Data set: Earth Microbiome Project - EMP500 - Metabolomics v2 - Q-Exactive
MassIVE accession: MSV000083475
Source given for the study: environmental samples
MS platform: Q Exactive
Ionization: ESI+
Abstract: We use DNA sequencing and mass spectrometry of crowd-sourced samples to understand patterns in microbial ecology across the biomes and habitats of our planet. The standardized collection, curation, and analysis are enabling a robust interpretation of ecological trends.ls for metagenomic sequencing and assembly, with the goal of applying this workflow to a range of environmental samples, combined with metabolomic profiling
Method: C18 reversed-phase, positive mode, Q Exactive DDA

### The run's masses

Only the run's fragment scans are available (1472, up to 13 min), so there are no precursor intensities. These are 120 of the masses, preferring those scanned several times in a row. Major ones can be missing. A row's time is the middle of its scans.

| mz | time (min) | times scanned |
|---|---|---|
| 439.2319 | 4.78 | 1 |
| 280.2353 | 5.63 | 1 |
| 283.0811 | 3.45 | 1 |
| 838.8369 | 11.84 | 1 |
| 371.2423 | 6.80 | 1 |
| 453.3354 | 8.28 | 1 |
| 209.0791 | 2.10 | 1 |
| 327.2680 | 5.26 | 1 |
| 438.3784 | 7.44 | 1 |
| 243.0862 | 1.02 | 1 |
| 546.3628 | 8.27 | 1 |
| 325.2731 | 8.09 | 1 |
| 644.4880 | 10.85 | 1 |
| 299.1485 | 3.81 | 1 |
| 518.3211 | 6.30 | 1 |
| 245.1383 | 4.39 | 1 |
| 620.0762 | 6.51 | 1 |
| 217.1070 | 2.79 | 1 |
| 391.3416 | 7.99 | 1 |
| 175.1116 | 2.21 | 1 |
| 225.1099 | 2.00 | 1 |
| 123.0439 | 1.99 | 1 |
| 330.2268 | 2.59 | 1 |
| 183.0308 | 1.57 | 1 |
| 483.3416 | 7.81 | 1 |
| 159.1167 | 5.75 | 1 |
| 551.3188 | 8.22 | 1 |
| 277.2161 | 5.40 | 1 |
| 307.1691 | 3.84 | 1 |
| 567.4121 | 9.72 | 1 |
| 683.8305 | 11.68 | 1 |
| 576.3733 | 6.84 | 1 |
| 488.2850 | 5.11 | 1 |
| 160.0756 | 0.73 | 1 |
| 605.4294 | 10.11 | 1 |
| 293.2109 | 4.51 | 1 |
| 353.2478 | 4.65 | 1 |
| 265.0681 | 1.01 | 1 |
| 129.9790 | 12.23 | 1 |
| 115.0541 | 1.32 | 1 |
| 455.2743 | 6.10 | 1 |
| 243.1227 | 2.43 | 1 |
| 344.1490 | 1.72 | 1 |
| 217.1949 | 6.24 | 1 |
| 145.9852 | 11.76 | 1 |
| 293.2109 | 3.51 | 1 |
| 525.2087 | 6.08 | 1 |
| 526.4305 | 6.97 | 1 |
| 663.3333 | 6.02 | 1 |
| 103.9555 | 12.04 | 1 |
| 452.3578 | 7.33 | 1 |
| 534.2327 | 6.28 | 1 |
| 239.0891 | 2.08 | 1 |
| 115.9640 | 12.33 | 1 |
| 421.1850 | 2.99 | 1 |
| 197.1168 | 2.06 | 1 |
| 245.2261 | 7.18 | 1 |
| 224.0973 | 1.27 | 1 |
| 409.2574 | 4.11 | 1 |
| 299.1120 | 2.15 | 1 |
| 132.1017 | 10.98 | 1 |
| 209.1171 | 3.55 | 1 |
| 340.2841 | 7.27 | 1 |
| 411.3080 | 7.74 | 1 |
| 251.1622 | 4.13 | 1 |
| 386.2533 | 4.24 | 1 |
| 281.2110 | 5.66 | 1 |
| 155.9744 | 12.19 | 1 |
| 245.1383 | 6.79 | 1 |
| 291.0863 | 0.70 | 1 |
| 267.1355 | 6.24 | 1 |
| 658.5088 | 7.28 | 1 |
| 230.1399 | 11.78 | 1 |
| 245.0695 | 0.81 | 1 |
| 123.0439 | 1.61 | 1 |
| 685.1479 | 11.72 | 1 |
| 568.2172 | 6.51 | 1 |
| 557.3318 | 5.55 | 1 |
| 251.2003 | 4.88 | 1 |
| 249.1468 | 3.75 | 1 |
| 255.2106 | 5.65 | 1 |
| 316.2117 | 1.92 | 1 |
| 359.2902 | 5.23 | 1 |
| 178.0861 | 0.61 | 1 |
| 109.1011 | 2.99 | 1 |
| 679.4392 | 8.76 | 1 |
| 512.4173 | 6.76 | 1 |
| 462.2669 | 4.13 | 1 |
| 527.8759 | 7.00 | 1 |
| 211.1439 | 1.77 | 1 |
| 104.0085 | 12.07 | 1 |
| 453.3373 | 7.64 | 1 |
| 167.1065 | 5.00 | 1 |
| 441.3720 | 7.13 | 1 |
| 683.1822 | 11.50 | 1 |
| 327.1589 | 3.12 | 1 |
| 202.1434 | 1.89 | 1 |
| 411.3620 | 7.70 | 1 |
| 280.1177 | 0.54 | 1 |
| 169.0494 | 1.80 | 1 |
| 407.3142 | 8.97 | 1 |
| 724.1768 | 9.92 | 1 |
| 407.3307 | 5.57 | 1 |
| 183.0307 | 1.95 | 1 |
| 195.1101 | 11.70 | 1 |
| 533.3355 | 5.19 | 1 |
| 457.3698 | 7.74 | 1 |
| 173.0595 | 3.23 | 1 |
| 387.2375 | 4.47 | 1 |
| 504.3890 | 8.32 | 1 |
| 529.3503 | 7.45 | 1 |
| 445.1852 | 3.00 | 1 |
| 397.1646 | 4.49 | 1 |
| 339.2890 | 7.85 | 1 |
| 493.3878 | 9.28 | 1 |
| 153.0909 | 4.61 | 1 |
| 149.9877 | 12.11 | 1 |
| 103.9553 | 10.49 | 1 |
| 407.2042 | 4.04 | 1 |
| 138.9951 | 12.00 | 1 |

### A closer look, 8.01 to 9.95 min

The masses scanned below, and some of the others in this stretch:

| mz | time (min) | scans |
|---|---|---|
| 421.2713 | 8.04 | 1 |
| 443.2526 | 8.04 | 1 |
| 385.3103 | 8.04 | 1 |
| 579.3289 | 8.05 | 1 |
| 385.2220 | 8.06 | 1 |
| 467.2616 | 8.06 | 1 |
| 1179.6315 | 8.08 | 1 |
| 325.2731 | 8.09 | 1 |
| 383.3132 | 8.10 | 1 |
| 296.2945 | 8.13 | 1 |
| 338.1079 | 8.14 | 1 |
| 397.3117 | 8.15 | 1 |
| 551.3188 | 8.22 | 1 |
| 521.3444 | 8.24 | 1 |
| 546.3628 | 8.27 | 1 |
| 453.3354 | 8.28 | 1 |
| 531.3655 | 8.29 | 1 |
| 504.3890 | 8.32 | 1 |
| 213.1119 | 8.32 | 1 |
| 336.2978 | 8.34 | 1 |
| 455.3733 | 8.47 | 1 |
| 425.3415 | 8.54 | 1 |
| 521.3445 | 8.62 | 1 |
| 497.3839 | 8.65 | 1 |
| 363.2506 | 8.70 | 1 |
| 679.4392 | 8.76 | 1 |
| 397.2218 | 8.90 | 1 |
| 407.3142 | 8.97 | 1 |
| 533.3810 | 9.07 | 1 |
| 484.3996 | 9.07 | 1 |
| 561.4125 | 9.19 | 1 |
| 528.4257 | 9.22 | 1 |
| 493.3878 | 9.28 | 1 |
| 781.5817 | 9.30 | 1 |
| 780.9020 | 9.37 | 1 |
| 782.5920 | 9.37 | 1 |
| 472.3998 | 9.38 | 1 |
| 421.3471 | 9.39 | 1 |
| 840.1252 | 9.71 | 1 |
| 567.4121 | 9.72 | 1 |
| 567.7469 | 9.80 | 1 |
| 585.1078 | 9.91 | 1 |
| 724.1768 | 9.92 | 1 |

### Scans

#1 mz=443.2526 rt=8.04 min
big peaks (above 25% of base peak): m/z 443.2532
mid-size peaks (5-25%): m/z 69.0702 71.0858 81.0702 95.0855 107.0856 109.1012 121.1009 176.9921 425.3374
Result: Tentative composition C21H41NaO6P+. This ion alone may not settle the call.
Peaks: 443.2532 = C21H41NaO6P+ precursor; 176.9921 = C3H7NaO5P+; 109.1012 = C8H13+; 107.0856 = C8H11+; 95.0855 = C7H11+; 81.0702 = C6H9+; 71.0858 = C5H11+; 69.0702 = C5H9+

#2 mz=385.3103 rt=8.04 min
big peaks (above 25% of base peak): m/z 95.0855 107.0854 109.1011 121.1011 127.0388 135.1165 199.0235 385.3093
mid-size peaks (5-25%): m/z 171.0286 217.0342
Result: The ion is C26H41O2+. This scan alone may not settle the call.
Peaks: 385.3093 = C26H41O2+ precursor; 135.1165 = C10H15+; 109.1011 = C8H13+; 107.0854 = C8H11+; 95.0855 = C7H11+

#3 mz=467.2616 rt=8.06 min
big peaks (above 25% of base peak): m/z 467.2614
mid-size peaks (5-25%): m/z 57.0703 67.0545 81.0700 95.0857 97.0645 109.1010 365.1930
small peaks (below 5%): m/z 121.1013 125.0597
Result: Tentative composition C23H40NaO8+. This scan alone may not settle the call.
Peaks: 467.2614 = C23H40NaO8+ precursor; 365.1930 = C18H30NaO6+; 125.0597 = C7H9O2+; 109.1010 = C8H13+; 97.0645 = C6H9O+; 95.0857 = C7H11+; 81.0700 = C6H9+; 67.0545 = C5H7+; 57.0703 = C4H9+

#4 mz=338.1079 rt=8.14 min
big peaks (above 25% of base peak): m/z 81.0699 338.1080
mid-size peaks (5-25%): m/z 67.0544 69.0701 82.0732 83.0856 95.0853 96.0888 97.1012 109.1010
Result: Ion C18H18NaO5+, likely [M+Na]+ of C18H18O5; structure open. The selected precursor is its M+1 isotope peak.

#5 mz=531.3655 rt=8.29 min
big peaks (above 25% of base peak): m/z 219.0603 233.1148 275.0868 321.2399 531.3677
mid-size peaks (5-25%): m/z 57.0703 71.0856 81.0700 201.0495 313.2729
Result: The ion is C30H52NaO6+. This scan alone may not settle the call.
Peaks: 531.3677 = C30H52NaO6+ precursor; 321.2399 = C18H34NaO3+; 313.2729 = C19H37O3+; 233.1148 = C12H18NaO3+; 81.0700 = C6H9+; 71.0856 = C5H11+; 57.0703 = C4H9+

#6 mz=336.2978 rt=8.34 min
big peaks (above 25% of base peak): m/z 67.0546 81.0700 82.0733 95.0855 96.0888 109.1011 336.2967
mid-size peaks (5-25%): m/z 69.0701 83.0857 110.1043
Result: Tentative composition C22H39O2+. The selected precursor is its M+1 isotope peak.

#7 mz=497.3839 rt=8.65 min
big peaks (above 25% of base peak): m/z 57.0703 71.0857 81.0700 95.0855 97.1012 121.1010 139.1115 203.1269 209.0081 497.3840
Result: C29H53O6+ fits the precursor's mass; [M+H]+ of C29H52O6. Structure not assigned.
Peaks: 497.3840 = C29H53O6+ precursor; 203.1269 = C10H19O4+; 139.1115 = C9H15O+; 97.1012 = C7H13+; 95.0855 = C7H11+; 81.0700 = C6H9+; 71.0857 = C5H11+; 57.0703 = C4H9+

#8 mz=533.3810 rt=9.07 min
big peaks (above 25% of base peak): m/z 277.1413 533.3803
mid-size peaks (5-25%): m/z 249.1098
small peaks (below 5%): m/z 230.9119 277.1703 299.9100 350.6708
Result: Ion C30H54NaO6+, likely [M+Na]+ of C30H54O6; structure open.
Peaks: 533.3803 = C30H54NaO6+ precursor; 277.1413 = C14H22NaO4+; 249.1098 = C12H18NaO4+

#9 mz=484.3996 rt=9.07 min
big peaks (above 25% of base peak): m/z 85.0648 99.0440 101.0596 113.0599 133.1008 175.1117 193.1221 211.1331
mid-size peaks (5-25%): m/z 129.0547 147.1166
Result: The ion is C28H54NO5+.
Peaks: 211.1331 = C12H19O3+; 193.1221 = C12H17O2+; 175.1117 = C12H15O+; 147.1166 = C11H15+; 133.1008 = C10H13+; 129.0547 = C6H9O3+; 113.0599 = C6H9O2+; 101.0596 = C5H9O2+; 99.0440 = C5H7O2+; 85.0648 = C5H9O+

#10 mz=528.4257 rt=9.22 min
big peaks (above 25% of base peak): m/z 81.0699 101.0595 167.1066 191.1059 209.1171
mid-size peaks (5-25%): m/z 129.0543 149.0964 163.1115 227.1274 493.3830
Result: The ion is C30H58NO6+.
Peaks: 227.1274 = C12H19O4+; 209.1171 = C12H17O3+; 191.1059 = C12H15O2+; 167.1066 = C10H15O2+; 163.1115 = C11H15O+; 149.0964 = C10H13O+; 129.0543 = C6H9O3+; 101.0595 = C5H9O2+; 81.0699 = C6H9+

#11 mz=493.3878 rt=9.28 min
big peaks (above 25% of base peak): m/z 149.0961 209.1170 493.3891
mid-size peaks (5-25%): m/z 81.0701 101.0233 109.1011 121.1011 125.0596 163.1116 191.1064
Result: Level 4: C30H53O5+.
Peaks: 493.3891 = C30H53O5+ precursor; 209.1170 = C12H17O3+; 191.1064 = C12H15O2+; 163.1116 = C11H15O+; 149.0961 = C10H13O+; 125.0596 = C7H9O2+; 109.1011 = C8H13+; 101.0233 = C4H5O3+; 81.0701 = C6H9+

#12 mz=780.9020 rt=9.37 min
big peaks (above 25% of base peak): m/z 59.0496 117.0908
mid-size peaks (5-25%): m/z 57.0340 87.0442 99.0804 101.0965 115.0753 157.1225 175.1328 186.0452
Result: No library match. No confident formula. Low-mass fragments fit 157.1225 C9H17O2+, 117.0908 C6H13O2+, 115.0753 C6H11O2+, 101.0965 C6H13O+, 99.0804 C6H11O+, 87.0442 C4H7O2+, 59.0496 C3H7O+, 57.0340 C3H5O+.

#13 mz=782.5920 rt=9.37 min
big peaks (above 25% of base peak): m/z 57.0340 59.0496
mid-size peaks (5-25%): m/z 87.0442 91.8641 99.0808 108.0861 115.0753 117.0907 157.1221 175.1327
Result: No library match. No confident formula. Low-mass fragments fit 157.1221 C9H17O2+, 117.0907 C6H13O2+, 115.0753 C6H11O2+, 99.0808 C6H11O+, 87.0442 C4H7O2+, 59.0496 C3H7O+, 57.0340 C3H5O+.

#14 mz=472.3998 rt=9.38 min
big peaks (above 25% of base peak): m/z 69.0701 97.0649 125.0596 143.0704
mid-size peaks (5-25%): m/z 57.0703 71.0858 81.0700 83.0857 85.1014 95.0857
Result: The ion is C27H54NO5+. Likely class: Fatty Acyls.
Peaks: 143.0704 = C7H11O3+; 125.0596 = C7H9O2+; 97.0649 = C6H9O+; 95.0857 = C7H11+; 85.1014 = C6H13+; 83.0857 = C6H11+; 81.0700 = C6H9+; 71.0858 = C5H11+; 69.0701 = C5H9+; 57.0703 = C4H9+

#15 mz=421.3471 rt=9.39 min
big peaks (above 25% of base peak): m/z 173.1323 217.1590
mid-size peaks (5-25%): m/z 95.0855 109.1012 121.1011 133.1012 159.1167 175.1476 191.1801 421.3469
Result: The ion is C30H45O+.
Peaks: 421.3469 = C30H45O+ precursor; 217.1590 = C15H21O+; 191.1801 = C14H23+; 175.1476 = C13H19+; 173.1323 = C13H17+; 159.1167 = C12H15+; 133.1012 = C10H13+; 109.1012 = C8H13+; 95.0855 = C7H11+

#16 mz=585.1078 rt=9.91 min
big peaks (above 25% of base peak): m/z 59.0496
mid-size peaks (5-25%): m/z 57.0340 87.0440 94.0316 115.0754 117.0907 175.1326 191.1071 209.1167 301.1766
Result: Level 4: C24H24O17 | [M+H]+.
Peaks: 209.1167 = C12H17O3+; 191.1071 = C12H15O2+; 117.0907 = C6H13O2+; 115.0754 = C6H11O2+; 87.0440 = C4H7O2+; 59.0496 = C3H7O+; 57.0340 = C3H5O+

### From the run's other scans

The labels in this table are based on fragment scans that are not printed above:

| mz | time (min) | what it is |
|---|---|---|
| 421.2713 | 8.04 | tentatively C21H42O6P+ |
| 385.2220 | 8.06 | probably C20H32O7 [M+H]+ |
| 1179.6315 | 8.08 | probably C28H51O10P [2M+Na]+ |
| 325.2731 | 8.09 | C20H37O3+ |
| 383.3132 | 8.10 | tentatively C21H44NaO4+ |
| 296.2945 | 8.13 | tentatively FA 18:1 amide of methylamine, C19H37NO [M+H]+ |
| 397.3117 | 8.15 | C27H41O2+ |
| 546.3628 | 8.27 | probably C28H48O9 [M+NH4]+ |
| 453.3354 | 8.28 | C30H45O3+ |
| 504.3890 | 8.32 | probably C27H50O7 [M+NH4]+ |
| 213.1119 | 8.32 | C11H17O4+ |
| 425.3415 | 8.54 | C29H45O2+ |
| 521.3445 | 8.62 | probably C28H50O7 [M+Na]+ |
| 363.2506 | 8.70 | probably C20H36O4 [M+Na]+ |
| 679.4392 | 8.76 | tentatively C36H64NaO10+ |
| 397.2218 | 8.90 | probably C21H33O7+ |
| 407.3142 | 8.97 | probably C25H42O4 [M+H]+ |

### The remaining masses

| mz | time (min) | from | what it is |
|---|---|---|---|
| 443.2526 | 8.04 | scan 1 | tentatively C21H41NaO6P+ |
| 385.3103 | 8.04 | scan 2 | probably C26H41O2+ |
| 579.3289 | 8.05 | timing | probably [M+H]+ of the molecule that gives 1179.6315 (C28H51O10P) |
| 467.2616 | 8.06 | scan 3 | tentatively C23H40NaO8+ |
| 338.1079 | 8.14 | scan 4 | perhaps an isotope peak of C18H18NaO5+ |
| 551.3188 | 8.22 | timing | probably [M+Na]+ of the molecule that gives 546.3628 (C28H48O9) |
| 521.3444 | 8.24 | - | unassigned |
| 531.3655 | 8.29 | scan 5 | probably C30H52NaO6+ |
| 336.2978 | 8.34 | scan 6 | perhaps an isotope peak of C22H39O2+ |
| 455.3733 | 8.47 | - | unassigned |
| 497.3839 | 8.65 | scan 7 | probably C29H52O6 [M+H]+ |
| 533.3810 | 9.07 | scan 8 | probably C30H54O6 [M+Na]+ |
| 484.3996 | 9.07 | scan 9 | C28H54NO5+ |
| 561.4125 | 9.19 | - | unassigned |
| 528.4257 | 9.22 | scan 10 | C30H58NO6+ |
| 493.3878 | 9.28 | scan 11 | C30H53O5+ |
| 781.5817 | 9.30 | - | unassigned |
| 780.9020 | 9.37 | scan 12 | unassigned |
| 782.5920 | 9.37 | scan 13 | unassigned |
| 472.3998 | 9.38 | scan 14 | C27H54NO5+ |
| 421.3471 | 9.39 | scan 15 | C30H45O+ |
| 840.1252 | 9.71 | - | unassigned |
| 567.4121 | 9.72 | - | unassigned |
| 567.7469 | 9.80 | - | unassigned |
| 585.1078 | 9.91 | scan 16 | probably C24H24O17 [M+H]+ |
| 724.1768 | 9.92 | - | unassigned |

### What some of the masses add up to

- At 8.08 min, 2 masses probably come from one molecule, C28H51O10P: 1179.6315 [2M+Na]+ and 579.3289 [M+H]+.
- At 8.27 min, 2 masses probably come from one molecule, C28H48O9: 546.3628 [M+NH4]+ and 551.3188 [M+Na]+.